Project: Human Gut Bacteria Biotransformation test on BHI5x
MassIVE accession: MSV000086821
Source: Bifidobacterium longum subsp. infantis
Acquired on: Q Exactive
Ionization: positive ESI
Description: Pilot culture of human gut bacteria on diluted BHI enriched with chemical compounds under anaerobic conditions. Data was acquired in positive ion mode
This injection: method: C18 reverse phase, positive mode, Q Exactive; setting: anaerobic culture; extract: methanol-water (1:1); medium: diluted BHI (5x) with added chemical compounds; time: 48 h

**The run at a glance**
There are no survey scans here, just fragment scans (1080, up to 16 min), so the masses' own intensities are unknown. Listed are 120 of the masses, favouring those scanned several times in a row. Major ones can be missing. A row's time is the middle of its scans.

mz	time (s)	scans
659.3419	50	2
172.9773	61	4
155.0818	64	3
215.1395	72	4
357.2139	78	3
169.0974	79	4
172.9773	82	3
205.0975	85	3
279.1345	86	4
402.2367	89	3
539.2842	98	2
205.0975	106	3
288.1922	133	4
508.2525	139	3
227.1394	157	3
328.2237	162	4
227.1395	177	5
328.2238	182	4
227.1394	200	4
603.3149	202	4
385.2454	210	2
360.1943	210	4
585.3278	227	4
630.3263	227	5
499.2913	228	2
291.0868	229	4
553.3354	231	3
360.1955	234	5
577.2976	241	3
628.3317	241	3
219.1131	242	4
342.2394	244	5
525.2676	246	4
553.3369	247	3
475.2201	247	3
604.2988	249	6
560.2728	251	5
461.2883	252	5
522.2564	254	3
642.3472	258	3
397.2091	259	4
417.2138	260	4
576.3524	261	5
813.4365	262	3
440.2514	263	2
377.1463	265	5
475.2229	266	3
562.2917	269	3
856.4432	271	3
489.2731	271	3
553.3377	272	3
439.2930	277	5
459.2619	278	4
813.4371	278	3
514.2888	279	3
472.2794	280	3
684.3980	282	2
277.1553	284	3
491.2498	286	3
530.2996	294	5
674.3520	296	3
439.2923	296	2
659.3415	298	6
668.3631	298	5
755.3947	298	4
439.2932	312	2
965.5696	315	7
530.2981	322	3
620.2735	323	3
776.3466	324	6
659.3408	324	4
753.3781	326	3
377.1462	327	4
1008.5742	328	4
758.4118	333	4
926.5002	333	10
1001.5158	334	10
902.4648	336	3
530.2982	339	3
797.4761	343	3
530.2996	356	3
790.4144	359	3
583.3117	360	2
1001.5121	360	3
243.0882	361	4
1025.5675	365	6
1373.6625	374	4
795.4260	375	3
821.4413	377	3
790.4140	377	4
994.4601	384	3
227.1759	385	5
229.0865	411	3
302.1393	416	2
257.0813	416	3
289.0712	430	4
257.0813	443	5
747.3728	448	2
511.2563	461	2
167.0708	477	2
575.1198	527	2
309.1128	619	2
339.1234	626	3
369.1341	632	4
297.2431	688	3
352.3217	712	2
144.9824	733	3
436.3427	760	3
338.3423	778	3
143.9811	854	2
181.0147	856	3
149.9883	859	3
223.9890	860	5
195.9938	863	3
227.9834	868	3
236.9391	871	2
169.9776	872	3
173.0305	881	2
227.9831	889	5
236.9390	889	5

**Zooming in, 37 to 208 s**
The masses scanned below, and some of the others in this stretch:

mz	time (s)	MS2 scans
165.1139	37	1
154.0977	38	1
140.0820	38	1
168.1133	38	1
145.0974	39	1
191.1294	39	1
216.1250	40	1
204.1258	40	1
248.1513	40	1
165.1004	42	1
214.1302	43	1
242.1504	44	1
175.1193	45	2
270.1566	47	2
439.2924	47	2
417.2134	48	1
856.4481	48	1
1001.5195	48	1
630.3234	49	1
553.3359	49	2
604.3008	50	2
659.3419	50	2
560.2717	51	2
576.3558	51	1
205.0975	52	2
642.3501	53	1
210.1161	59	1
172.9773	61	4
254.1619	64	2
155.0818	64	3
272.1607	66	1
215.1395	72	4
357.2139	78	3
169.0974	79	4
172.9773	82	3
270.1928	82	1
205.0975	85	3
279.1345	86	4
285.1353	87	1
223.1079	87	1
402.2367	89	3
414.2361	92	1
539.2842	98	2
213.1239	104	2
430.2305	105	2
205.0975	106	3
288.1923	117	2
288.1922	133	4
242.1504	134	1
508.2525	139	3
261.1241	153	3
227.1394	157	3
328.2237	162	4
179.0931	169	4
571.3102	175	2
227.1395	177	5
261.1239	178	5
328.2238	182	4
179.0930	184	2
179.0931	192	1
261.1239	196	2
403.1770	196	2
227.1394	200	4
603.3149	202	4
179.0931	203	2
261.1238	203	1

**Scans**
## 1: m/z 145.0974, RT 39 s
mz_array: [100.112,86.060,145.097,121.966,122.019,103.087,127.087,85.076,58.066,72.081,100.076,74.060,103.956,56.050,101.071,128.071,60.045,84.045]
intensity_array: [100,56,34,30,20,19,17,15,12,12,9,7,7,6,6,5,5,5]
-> Likely formula C6H12N2O2 ([M+H]+, ion C6H13N2O2+).

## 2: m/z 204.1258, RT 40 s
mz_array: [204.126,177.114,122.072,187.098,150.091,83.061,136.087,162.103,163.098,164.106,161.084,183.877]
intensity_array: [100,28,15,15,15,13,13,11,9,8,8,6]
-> Losses from the precursor: HCN to 177.114. Fragments with one fitting formula: 163.098 C8H11N4+, 162.103 C9H12N3+, 136.087 C7H10N3+, 122.072 C6H8N3+, 83.061 C4H7N2+.

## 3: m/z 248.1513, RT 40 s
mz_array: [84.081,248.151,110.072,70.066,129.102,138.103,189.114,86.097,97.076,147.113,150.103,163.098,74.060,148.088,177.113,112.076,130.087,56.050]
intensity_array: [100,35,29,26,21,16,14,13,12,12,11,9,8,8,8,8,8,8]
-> Tentative composition C12H18N5O+. This ion alone may not settle the call.
Peak formulas, by exact mass: m/z 248.151 precursor; m/z 189.114 C10H13N4+ (C2H5NO lost); m/z 163.098 C8H11N4+ (C4H7NO lost); m/z 150.103 C8H12N3+ (C4H6N2O lost); m/z 148.088 C8H10N3+; m/z 138.103 C7H12N3+; m/z 129.102 C6H13N2O+; m/z 110.072 C5H8N3+; m/z 97.076 C5H9N2+; m/z 86.097 C5H12N+; m/z 84.081 C5H10N+; m/z 74.060 C3H8NO+; m/z 70.066 C4H8N+; m/z 56.050 C3H6N+

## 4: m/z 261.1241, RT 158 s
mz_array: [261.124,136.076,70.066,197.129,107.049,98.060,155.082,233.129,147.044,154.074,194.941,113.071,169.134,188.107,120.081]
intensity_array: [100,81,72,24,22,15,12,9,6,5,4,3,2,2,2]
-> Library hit: cyclo(tyrosyl-prolyl); C14H16N2O3; [M+H]+; O=C1C(Cc2ccc(O)cc2)N=C(O)C2CCCN12.
Peak formulas, by exact mass: m/z 261.124 precursor; m/z 233.129 C13H17N2O2+ (CO lost); m/z 188.107 C12H14NO+ (C2H3NO2 lost); m/z 155.082 C7H11N2O2+ (*C1N=C(O)C2CCCN2C1=O); m/z 147.044 C9H7O2+; m/z 136.076 C8H10NO+ tyrosine immonium; m/z 113.071 C5H9N2O+; m/z 107.049 C7H7O+ hydroxybenzyl; m/z 98.060 C5H8NO+; m/z 70.066 C4H8N+ pyrrolinium (proline/pyrrolidine immonium)

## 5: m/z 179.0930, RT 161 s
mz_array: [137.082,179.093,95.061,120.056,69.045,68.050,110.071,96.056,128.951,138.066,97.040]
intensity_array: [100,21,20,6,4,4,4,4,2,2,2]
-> Composition C8H11N4O+; not identified further.
Peak formulas, by exact mass: m/z 179.093 precursor; m/z 137.082 C6H9N4+ (C2H2O lost); m/z 120.056 C6H6N3+ (C2H5NO lost); m/z 95.061 C5H7N2+ (C3H4N2O lost); m/z 69.045 C3H5N2+

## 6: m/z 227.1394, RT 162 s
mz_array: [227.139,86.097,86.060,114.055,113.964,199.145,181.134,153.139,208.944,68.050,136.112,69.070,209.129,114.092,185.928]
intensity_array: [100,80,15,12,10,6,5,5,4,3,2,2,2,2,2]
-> Likely formula C11H18N2O3 ([M+H]+, ion C11H19N2O3+).
Possible structures for C11H18N2O3 [M+H]+ (probability): 0.35 CCC(C)C1NC(=O)C2C(O)CCN2C1=O; 0.10 CC(C)CC1NC(=O)C2C(O)CCN2C1=O; 0.08 CCC(C)C1NC(=O)C2CC(O)CN2C1=O; 0.06 cyclo(L-Leu-L-4-Hyp), CC(C)CC1NC(=O)C2CC(O)CN2C1=O; 0.03 CCC(C)C1NC(=O)C2CCC(O)N2C1=O; 0.38 none of these
Peak formulas, by exact mass: m/z 227.139 precursor; m/z 199.145 C10H19N2O2+ (CO lost); m/z 181.134 C10H17N2O+ (CH2O2 lost); m/z 153.139 C9H17N2+ (C2H2O3 lost); m/z 114.055 C5H8NO2+; m/z 86.097 C5H12N+; m/z 86.060 C4H8NO+

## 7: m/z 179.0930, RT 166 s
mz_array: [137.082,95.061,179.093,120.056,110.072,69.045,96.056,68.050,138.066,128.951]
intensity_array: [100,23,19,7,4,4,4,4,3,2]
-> Composition C8H11N4O+; not identified further.
Peak formulas, by exact mass: m/z 179.093 precursor; m/z 137.082 C6H9N4+ (C2H2O lost); m/z 120.056 C6H6N3+ (C2H5NO lost); m/z 110.072 C5H8N3+ (C3H3NO lost); m/z 95.061 C5H7N2+ (C3H4N2O lost); m/z 69.045 C3H5N2+

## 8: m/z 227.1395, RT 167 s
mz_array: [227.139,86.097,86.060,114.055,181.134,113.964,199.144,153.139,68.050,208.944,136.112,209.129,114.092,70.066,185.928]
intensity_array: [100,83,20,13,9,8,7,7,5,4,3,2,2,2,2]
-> Likely formula C11H18N2O3 ([M+H]+, ion C11H19N2O3+).
Possible structures for C11H18N2O3 [M+H]+ (probability): 0.35 CCC(C)C1NC(=O)C2C(O)CCN2C1=O; 0.10 CC(C)CC1NC(=O)C2C(O)CCN2C1=O; 0.08 CCC(C)C1NC(=O)C2CC(O)CN2C1=O; 0.06 cyclo(L-Leu-L-4-Hyp), CC(C)CC1NC(=O)C2CC(O)CN2C1=O; 0.03 CCC(C)C1NC(=O)C2CCC(O)N2C1=O; 0.38 none of these
Peak formulas, by exact mass: m/z 227.139 precursor; m/z 199.144 C10H19N2O2+ (CO lost); m/z 181.134 C10H17N2O+ (CH2O2 lost); m/z 153.139 C9H17N2+ (C2H2O3 lost); m/z 114.055 C5H8NO2+; m/z 86.097 C5H12N+; m/z 86.060 C4H8NO+; m/z 68.050 C4H6N+

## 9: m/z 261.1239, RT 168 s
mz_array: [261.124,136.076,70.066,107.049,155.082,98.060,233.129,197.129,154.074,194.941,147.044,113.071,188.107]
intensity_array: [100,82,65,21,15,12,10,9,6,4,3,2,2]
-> Neutral formula C14H16N2O3 ([M+H]+); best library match cyclo(tyrosyl-prolyl), SMILES C(c1ccc(O)cc1)C1N=C(O)C2CCCN2C1=O.
Peak formulas, by exact mass: m/z 261.124 precursor; m/z 233.129 C13H17N2O2+ (CO lost); m/z 188.107 C12H14NO+ (C2H3NO2 lost); m/z 155.082 C7H11N2O2+ (*C1N=C(O)C2CCCN2C1=O); m/z 147.044 C9H7O2+; m/z 136.076 C8H10NO+ tyrosine immonium; m/z 113.071 C5H9N2O+; m/z 107.049 C7H7O+ hydroxybenzyl; m/z 98.060 C5H8NO+; m/z 70.066 C4H8N+ pyrrolinium (proline/pyrrolidine immonium)

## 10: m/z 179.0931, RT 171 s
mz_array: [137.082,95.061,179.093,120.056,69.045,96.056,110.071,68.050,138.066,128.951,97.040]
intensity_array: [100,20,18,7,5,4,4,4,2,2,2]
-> Composition C8H11N4O+; not identified further.
Peak formulas, by exact mass: m/z 179.093 precursor; m/z 137.082 C6H9N4+ (C2H2O lost); m/z 120.056 C6H6N3+ (C2H5NO lost); m/z 110.071 C5H8N3+ (C3H3NO lost); m/z 96.056 C4H6N3+ (C4H5NO lost); m/z 95.061 C5H7N2+ (C3H4N2O lost); m/z 69.045 C3H5N2+

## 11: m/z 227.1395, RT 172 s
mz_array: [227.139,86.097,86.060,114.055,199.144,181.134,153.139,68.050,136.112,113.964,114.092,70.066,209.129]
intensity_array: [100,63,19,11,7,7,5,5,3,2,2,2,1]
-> Likely formula C11H18N2O3 ([M+H]+, ion C11H19N2O3+).
Possible structures for C11H18N2O3 [M+H]+ (probability): 0.27 CC(C)CC1NC(=O)C2C(O)CCN2C1=O; 0.12 cyclo(L-Leu-L-4-Hyp), CC(C)CC1NC(=O)C2CC(O)CN2C1=O; 0.09 cyclo(2-Hydroxy-Pro-Leu), CC(C)CC1NC(=O)C2(O)CCCN2C1=O; 0.06 CCC(C)C1NC(=O)C2C(O)CCN2C1=O; 0.06 CC(C)CC1N=C(O)C2CCC(O)N2C1=O; 0.40 none of these
Peak formulas, by exact mass: m/z 227.139 precursor; m/z 199.144 C10H19N2O2+ (CO lost); m/z 181.134 C10H17N2O+ (CH2O2 lost); m/z 153.139 C9H17N2+ (C2H2O3 lost); m/z 136.112 C9H14N+ (C2H5NO3 lost); m/z 114.055 C5H8NO2+; m/z 86.097 C5H12N+; m/z 86.060 C4H8NO+; m/z 68.050 C4H6N+

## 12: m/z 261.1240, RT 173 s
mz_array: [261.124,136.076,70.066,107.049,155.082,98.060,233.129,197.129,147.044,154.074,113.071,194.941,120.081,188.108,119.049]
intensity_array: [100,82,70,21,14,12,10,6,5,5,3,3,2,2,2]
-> cyclo(tyrosyl-prolyl), C14H16N2O3, [M+H]+, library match (level 2). SMILES O=C1C(Cc2ccc(O)cc2)N=C(O)C2CCCN12.
Peak formulas, by exact mass: m/z 261.124 precursor; m/z 233.129 C13H17N2O2+ (CO lost); m/z 188.108 C12H14NO+ (C2H3NO2 lost); m/z 155.082 C7H11N2O2+ (*C1N=C(O)C2CCCN2C1=O); m/z 147.044 C9H7O2+; m/z 136.076 C8H10NO+ tyrosine immonium; m/z 119.049 C8H7O+; m/z 113.071 C5H9N2O+; m/z 107.049 C7H7O+ hydroxybenzyl; m/z 98.060 C5H8NO+; m/z 70.066 C4H8N+ pyrrolinium (proline/pyrrolidine immonium)

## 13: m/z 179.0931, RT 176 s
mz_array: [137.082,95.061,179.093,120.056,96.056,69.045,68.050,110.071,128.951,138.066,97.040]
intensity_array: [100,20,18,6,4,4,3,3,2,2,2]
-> Composition C8H11N4O+; not identified further.
Peak formulas, by exact mass: m/z 179.093 precursor; m/z 137.082 C6H9N4+ (C2H2O lost); m/z 120.056 C6H6N3+ (C2H5NO lost); m/z 96.056 C4H6N3+ (C4H5NO lost); m/z 95.061 C5H7N2+ (C3H4N2O lost); m/z 69.045 C3H5N2+

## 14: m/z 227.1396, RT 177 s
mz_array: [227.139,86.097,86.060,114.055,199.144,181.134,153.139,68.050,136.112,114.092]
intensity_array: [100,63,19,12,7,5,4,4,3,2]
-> Likely formula C11H18N2O3 ([M+H]+, ion C11H19N2O3+).
Possible structures for C11H18N2O3 [M+H]+ (probability): 0.27 CC(C)CC1NC(=O)C2C(O)CCN2C1=O; 0.12 cyclo(L-Leu-L-4-Hyp), CC(C)CC1NC(=O)C2CC(O)CN2C1=O; 0.09 cyclo(2-Hydroxy-Pro-Leu), CC(C)CC1NC(=O)C2(O)CCCN2C1=O; 0.06 CCC(C)C1NC(=O)C2C(O)CCN2C1=O; 0.06 CC(C)CC1N=C(O)C2CCC(O)N2C1=O; 0.40 none of these
Peak formulas, by exact mass: m/z 227.139 precursor; m/z 199.144 C10H19N2O2+ (CO lost); m/z 181.134 C10H17N2O+ (CH2O2 lost); m/z 153.139 C9H17N2+ (C2H2O3 lost); m/z 136.112 C9H14N+ (C2H5NO3 lost); m/z 114.055 C5H8NO2+; m/z 86.097 C5H12N+; m/z 86.060 C4H8NO+; m/z 68.050 C4H6N+

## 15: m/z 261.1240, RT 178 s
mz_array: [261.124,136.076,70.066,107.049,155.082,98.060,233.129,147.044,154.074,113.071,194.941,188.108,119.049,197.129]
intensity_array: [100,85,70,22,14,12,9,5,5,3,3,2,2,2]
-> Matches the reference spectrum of cyclo(tyrosyl-prolyl). Formula C14H16N2O3, ion [M+H]+, structure O=C1C(Cc2ccc(O)cc2)N=C(O)C2CCCN12.
Peak formulas, by exact mass: m/z 261.124 precursor; m/z 233.129 C13H17N2O2+ (CO lost); m/z 188.108 C12H14NO+ (C2H3NO2 lost); m/z 155.082 C7H11N2O2+ (*C1N=C(O)C2CCCN2C1=O); m/z 147.044 C9H7O2+; m/z 136.076 C8H10NO+ tyrosine immonium; m/z 119.049 C8H7O+; m/z 113.071 C5H9N2O+; m/z 107.049 C7H7O+ hydroxybenzyl; m/z 98.060 C5H8NO+; m/z 70.066 C4H8N+ pyrrolinium (proline/pyrrolidine immonium)

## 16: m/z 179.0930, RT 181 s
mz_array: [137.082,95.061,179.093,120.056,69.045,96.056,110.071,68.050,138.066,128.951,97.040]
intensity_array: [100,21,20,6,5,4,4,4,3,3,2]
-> Composition C8H11N4O+; not identified further.
Peak formulas, by exact mass: m/z 179.093 precursor; m/z 137.082 C6H9N4+ (C2H2O lost); m/z 120.056 C6H6N3+ (C2H5NO lost); m/z 96.056 C4H6N3+ (C4H5NO lost); m/z 95.061 C5H7N2+ (C3H4N2O lost); m/z 69.045 C3H5N2+

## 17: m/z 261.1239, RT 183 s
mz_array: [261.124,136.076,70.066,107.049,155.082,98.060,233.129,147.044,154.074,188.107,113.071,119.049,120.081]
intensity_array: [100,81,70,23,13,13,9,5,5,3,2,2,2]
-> [M+H]+, C14H16N2O3, O=C1C(Cc2ccc(O)cc2)N=C(O)C2CCCN12, cyclo(tyrosyl-prolyl) [level 2].
Peak formulas, by exact mass: m/z 261.124 precursor; m/z 233.129 C13H17N2O2+ (CO lost); m/z 188.107 C12H14NO+ (C2H3NO2 lost); m/z 155.082 C7H11N2O2+ (*C1N=C(O)C2CCCN2C1=O); m/z 147.044 C9H7O2+; m/z 136.076 C8H10NO+ tyrosine immonium; m/z 119.049 C8H7O+; m/z 113.071 C5H9N2O+; m/z 107.049 C7H7O+ hydroxybenzyl; m/z 98.060 C5H8NO+; m/z 70.066 C4H8N+ pyrrolinium (proline/pyrrolidine immonium)

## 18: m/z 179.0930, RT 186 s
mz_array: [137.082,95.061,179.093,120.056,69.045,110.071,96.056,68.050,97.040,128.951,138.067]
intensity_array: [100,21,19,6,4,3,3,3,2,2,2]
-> Composition C8H11N4O+; not identified further.
Peak formulas, by exact mass: m/z 179.093 precursor; m/z 137.082 C6H9N4+ (C2H2O lost); m/z 120.056 C6H6N3+ (C2H5NO lost); m/z 95.061 C5H7N2+ (C3H4N2O lost); m/z 69.045 C3H5N2+

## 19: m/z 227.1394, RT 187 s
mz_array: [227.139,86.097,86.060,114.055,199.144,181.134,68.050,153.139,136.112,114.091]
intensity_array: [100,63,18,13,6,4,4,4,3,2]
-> Likely formula C11H18N2O3 ([M+H]+, ion C11H19N2O3+).
Possible structures for C11H18N2O3 [M+H]+ (probability): 0.27 CC(C)CC1NC(=O)C2C(O)CCN2C1=O; 0.12 cyclo(L-Leu-L-4-Hyp), CC(C)CC1NC(=O)C2CC(O)CN2C1=O; 0.09 cyclo(2-Hydroxy-Pro-Leu), CC(C)CC1NC(=O)C2(O)CCCN2C1=O; 0.06 CCC(C)C1NC(=O)C2C(O)CCN2C1=O; 0.06 CC(C)CC1N=C(O)C2CCC(O)N2C1=O; 0.40 none of these
Peak formulas, by exact mass: m/z 227.139 precursor; m/z 199.144 C10H19N2O2+ (CO lost); m/z 181.134 C10H17N2O+ (CH2O2 lost); m/z 153.139 C9H17N2+ (C2H2O3 lost); m/z 136.112 C9H14N+ (C2H5NO3 lost); m/z 114.055 C5H8NO2+; m/z 86.097 C5H12N+; m/z 86.060 C4H8NO+; m/z 68.050 C4H6N+

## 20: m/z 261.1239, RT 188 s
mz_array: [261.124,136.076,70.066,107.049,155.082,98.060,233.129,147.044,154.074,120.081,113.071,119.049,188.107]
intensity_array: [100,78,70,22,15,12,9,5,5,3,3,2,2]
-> [M+H]+ of cyclo(tyrosyl-prolyl) (C14H16N2O3); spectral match. O=C1C(Cc2ccc(O)cc2)N=C(O)C2CCCN12.
Peak formulas, by exact mass: m/z 261.124 precursor; m/z 233.129 C13H17N2O2+ (CO lost); m/z 188.107 C12H14NO+ (C2H3NO2 lost); m/z 155.082 C7H11N2O2+ (*C1N=C(O)C2CCCN2C1=O); m/z 147.044 C9H7O2+; m/z 136.076 C8H10NO+ tyrosine immonium; m/z 119.049 C8H7O+; m/z 113.071 C5H9N2O+; m/z 107.049 C7H7O+ hydroxybenzyl; m/z 98.060 C5H8NO+; m/z 70.066 C4H8N+ pyrrolinium (proline/pyrrolidine immonium)

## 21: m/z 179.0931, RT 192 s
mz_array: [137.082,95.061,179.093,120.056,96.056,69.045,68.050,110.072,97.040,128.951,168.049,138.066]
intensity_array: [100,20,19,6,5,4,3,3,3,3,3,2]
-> Composition C8H11N4O+; not identified further.
Peak formulas, by exact mass: m/z 179.093 precursor; m/z 137.082 C6H9N4+ (C2H2O lost); m/z 120.056 C6H6N3+ (C2H5NO lost); m/z 96.056 C4H6N3+ (C4H5NO lost); m/z 95.061 C5H7N2+ (C3H4N2O lost); m/z 69.045 C3H5N2+

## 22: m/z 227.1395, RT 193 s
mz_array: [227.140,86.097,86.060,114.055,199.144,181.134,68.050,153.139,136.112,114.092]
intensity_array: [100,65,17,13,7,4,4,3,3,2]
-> Likely formula C11H18N2O3 ([M+H]+, ion C11H19N2O3+). Likely class: Carboxylic acids and derivatives.
Possible structures for C11H18N2O3 [M+H]+ (probability): 0.27 CC(C)CC1NC(=O)C2C(O)CCN2C1=O; 0.12 cyclo(L-Leu-L-4-Hyp), CC(C)CC1NC(=O)C2CC(O)CN2C1=O; 0.09 cyclo(2-Hydroxy-Pro-Leu), CC(C)CC1NC(=O)C2(O)CCCN2C1=O; 0.06 CCC(C)C1NC(=O)C2C(O)CCN2C1=O; 0.06 CC(C)CC1N=C(O)C2CCC(O)N2C1=O; 0.40 none of these
Peak formulas, by exact mass: m/z 227.140 precursor; m/z 199.144 C10H19N2O2+ (CO lost); m/z 181.134 C10H17N2O+ (CH2O2 lost); m/z 153.139 C9H17N2+ (C2H2O3 lost); m/z 136.112 C9H14N+ (C2H5NO3 lost); m/z 114.055 C5H8NO2+; m/z 86.097 C5H12N+; m/z 86.060 C4H8NO+; m/z 68.050 C4H6N+

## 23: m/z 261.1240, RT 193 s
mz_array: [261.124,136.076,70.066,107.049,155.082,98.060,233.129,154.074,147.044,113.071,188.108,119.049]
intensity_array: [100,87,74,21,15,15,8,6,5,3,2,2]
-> cyclo(tyrosyl-prolyl), C14H16N2O3, [M+H]+, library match (level 2). SMILES O=C1C(Cc2ccc(O)cc2)N=C(O)C2CCCN12.
Peak formulas, by exact mass: m/z 261.124 precursor; m/z 233.129 C13H17N2O2+ (CO lost); m/z 188.108 C12H14NO+ (C2H3NO2 lost); m/z 155.082 C7H11N2O2+ (*C1N=C(O)C2CCCN2C1=O); m/z 147.044 C9H7O2+; m/z 136.076 C8H10NO+ tyrosine immonium; m/z 119.049 C8H7O+; m/z 113.071 C5H9N2O+; m/z 107.049 C7H7O+ hydroxybenzyl; m/z 98.060 C5H8NO+; m/z 70.066 C4H8N+ pyrrolinium (proline/pyrrolidine immonium)

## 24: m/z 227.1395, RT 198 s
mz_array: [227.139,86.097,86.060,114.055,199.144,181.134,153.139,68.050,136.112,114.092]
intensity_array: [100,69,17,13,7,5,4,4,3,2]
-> Likely formula C11H18N2O3 ([M+H]+, ion C11H19N2O3+).
Possible structures for C11H18N2O3 [M+H]+ (probability): 0.27 CC(C)CC1NC(=O)C2C(O)CCN2C1=O; 0.12 cyclo(L-Leu-L-4-Hyp), CC(C)CC1NC(=O)C2CC(O)CN2C1=O; 0.09 cyclo(2-Hydroxy-Pro-Leu), CC(C)CC1NC(=O)C2(O)CCCN2C1=O; 0.06 CCC(C)C1NC(=O)C2C(O)CCN2C1=O; 0.06 CC(C)CC1N=C(O)C2CCC(O)N2C1=O; 0.40 none of these
Peak formulas, by exact mass: m/z 227.139 precursor; m/z 199.144 C10H19N2O2+ (CO lost); m/z 181.134 C10H17N2O+ (CH2O2 lost); m/z 153.139 C9H17N2+ (C2H2O3 lost); m/z 136.112 C9H14N+ (C2H5NO3 lost); m/z 114.055 C5H8NO2+; m/z 86.097 C5H12N+; m/z 86.060 C4H8NO+; m/z 68.050 C4H6N+

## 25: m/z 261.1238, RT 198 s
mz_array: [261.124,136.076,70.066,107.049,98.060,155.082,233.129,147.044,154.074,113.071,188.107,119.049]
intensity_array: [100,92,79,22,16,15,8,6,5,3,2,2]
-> Level 2: cyclo(tyrosyl-prolyl) | C14H16N2O3 | [M+H]+ | O=C1C(Cc2ccc(O)cc2)N=C(O)C2CCCN12.
Peak formulas, by exact mass: m/z 261.124 precursor; m/z 233.129 C13H17N2O2+ (CO lost); m/z 188.107 C12H14NO+ (C2H3NO2 lost); m/z 155.082 C7H11N2O2+ (*C1N=C(O)C2CCCN2C1=O); m/z 147.044 C9H7O2+; m/z 136.076 C8H10NO+ tyrosine immonium; m/z 119.049 C8H7O+; m/z 113.071 C5H9N2O+; m/z 107.049 C7H7O+ hydroxybenzyl; m/z 98.060 C5H8NO+; m/z 70.066 C4H8N+ pyrrolinium (proline/pyrrolidine immonium)

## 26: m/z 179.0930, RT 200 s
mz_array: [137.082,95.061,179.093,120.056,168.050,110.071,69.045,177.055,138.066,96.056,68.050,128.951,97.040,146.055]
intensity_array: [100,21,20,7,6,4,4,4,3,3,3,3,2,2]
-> Composition C8H11N4O+; not identified further.
Peak formulas, by exact mass: m/z 179.093 precursor; m/z 137.082 C6H9N4+ (C2H2O lost); m/z 120.056 C6H6N3+ (C2H5NO lost); m/z 110.071 C5H8N3+ (C3H3NO lost); m/z 95.061 C5H7N2+ (C3H4N2O lost)

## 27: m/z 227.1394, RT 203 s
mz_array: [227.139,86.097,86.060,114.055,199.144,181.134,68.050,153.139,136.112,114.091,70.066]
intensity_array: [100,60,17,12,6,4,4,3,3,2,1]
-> Likely formula C11H18N2O3 ([M+H]+, ion C11H19N2O3+).
Possible structures for C11H18N2O3 [M+H]+ (probability): 0.27 CC(C)CC1NC(=O)C2C(O)CCN2C1=O; 0.12 cyclo(L-Leu-L-4-Hyp), CC(C)CC1NC(=O)C2CC(O)CN2C1=O; 0.09 cyclo(2-Hydroxy-Pro-Leu), CC(C)CC1NC(=O)C2(O)CCCN2C1=O; 0.06 CCC(C)C1NC(=O)C2C(O)CCN2C1=O; 0.06 CC(C)CC1N=C(O)C2CCC(O)N2C1=O; 0.40 none of these
Peak formulas, by exact mass: m/z 227.139 precursor; m/z 199.144 C10H19N2O2+ (CO lost); m/z 181.134 C10H17N2O+ (CH2O2 lost); m/z 153.139 C9H17N2+ (C2H2O3 lost); m/z 136.112 C9H14N+ (C2H5NO3 lost); m/z 114.055 C5H8NO2+; m/z 86.097 C5H12N+; m/z 86.060 C4H8NO+; m/z 68.050 C4H6N+

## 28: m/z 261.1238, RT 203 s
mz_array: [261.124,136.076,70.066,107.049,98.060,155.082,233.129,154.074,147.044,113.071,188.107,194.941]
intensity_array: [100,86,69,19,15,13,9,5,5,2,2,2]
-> [M+H]+ of cyclo(tyrosyl-prolyl) (C14H16N2O3); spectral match. O=C1C(Cc2ccc(O)cc2)N=C(O)C2CCCN12.
Peak formulas, by exact mass: m/z 261.124 precursor; m/z 233.129 C13H17N2O2+ (CO lost); m/z 188.107 C12H14NO+ (C2H3NO2 lost); m/z 155.082 C7H11N2O2+ (*C1N=C(O)C2CCCN2C1=O); m/z 147.044 C9H7O2+; m/z 136.076 C8H10NO+ tyrosine immonium; m/z 113.071 C5H9N2O+; m/z 107.049 C7H7O+ hydroxybenzyl; m/z 98.060 C5H8NO+; m/z 70.066 C4H8N+ pyrrolinium (proline/pyrrolidine immonium)

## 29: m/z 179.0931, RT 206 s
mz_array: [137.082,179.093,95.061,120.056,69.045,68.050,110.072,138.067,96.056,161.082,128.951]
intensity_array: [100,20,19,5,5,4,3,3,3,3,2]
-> Composition C8H11N4O+; not identified further.
Peak formulas, by exact mass: m/z 179.093 precursor; m/z 137.082 C6H9N4+ (C2H2O lost); m/z 120.056 C6H6N3+ (C2H5NO lost); m/z 95.061 C5H7N2+ (C3H4N2O lost); m/z 69.045 C3H5N2+

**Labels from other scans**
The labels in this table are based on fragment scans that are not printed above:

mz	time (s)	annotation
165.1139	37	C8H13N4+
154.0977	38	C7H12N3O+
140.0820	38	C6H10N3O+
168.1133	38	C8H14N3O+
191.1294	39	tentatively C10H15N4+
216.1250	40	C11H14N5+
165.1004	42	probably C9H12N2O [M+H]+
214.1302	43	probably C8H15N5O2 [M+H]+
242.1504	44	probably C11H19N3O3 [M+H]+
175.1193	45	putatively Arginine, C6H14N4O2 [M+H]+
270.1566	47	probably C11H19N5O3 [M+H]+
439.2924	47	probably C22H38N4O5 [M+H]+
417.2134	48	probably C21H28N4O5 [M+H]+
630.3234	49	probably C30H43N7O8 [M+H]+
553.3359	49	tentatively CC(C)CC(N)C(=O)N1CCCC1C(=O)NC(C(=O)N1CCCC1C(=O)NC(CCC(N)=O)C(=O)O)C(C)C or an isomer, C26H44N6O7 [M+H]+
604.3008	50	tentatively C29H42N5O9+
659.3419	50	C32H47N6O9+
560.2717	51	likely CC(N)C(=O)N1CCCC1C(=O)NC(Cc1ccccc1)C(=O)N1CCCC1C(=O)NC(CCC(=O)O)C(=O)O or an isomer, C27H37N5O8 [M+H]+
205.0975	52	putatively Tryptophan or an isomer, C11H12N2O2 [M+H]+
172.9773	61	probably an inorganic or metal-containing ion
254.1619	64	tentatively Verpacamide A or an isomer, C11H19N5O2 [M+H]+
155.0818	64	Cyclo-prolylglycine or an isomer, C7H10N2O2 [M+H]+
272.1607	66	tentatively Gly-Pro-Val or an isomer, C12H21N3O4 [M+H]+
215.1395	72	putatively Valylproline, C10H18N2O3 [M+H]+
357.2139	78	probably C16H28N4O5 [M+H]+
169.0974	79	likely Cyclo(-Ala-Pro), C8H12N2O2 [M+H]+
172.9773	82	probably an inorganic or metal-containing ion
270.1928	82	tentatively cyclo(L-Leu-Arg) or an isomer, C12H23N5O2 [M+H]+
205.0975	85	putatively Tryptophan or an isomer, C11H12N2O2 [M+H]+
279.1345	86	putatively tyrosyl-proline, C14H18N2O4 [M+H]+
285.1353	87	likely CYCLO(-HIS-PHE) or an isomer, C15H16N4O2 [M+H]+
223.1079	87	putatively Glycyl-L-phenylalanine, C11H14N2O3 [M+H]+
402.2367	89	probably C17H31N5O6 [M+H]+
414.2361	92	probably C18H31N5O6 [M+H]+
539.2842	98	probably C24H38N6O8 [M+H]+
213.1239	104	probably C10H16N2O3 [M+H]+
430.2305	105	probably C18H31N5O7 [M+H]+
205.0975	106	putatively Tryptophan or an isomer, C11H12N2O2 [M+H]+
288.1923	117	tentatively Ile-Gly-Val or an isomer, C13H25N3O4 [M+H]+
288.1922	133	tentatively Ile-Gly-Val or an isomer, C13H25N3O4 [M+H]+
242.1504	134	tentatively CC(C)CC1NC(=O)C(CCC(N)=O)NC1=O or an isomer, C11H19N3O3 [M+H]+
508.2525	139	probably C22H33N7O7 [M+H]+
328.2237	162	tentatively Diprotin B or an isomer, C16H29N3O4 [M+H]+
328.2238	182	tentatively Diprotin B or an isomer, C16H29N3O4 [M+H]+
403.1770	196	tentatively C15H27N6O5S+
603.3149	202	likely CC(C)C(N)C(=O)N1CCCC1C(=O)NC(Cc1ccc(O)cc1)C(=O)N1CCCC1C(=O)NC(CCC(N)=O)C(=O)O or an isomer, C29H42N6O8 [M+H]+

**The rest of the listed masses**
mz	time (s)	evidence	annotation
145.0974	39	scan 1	probably C6H12N2O2 [M+H]+
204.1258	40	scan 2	no label
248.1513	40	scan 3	tentatively C12H18N5O+
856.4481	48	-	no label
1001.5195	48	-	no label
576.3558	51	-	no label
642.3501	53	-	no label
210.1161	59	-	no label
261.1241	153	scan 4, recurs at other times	putatively cyclo(tyrosyl-prolyl), C14H16N2O3 [M+H]+ (perhaps background, or a peak's tail)
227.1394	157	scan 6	probably C11H18N2O3 [M+H]+
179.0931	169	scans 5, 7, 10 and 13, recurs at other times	C8H11N4O+ (perhaps background, or a peak's tail)
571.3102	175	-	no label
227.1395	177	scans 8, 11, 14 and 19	probably C11H18N2O3 [M+H]+
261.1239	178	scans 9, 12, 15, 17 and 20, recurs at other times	putatively cyclo(tyrosyl-prolyl), C14H16N2O3 [M+H]+ (perhaps background, or a peak's tail)
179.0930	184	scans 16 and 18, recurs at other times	C8H11N4O+ (perhaps background, or a peak's tail)
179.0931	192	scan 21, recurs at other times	C8H11N4O+ (perhaps background, or a peak's tail)
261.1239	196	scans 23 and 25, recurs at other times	putatively cyclo(tyrosyl-prolyl), C14H16N2O3 [M+H]+ (perhaps background, or a peak's tail)
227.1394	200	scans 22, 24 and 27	probably C11H18N2O3 [M+H]+
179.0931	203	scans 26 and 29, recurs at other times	C8H11N4O+ (perhaps background, or a peak's tail)
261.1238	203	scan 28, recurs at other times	putatively cyclo(tyrosyl-prolyl), C14H16N2O3 [M+H]+ (perhaps background, or a peak's tail)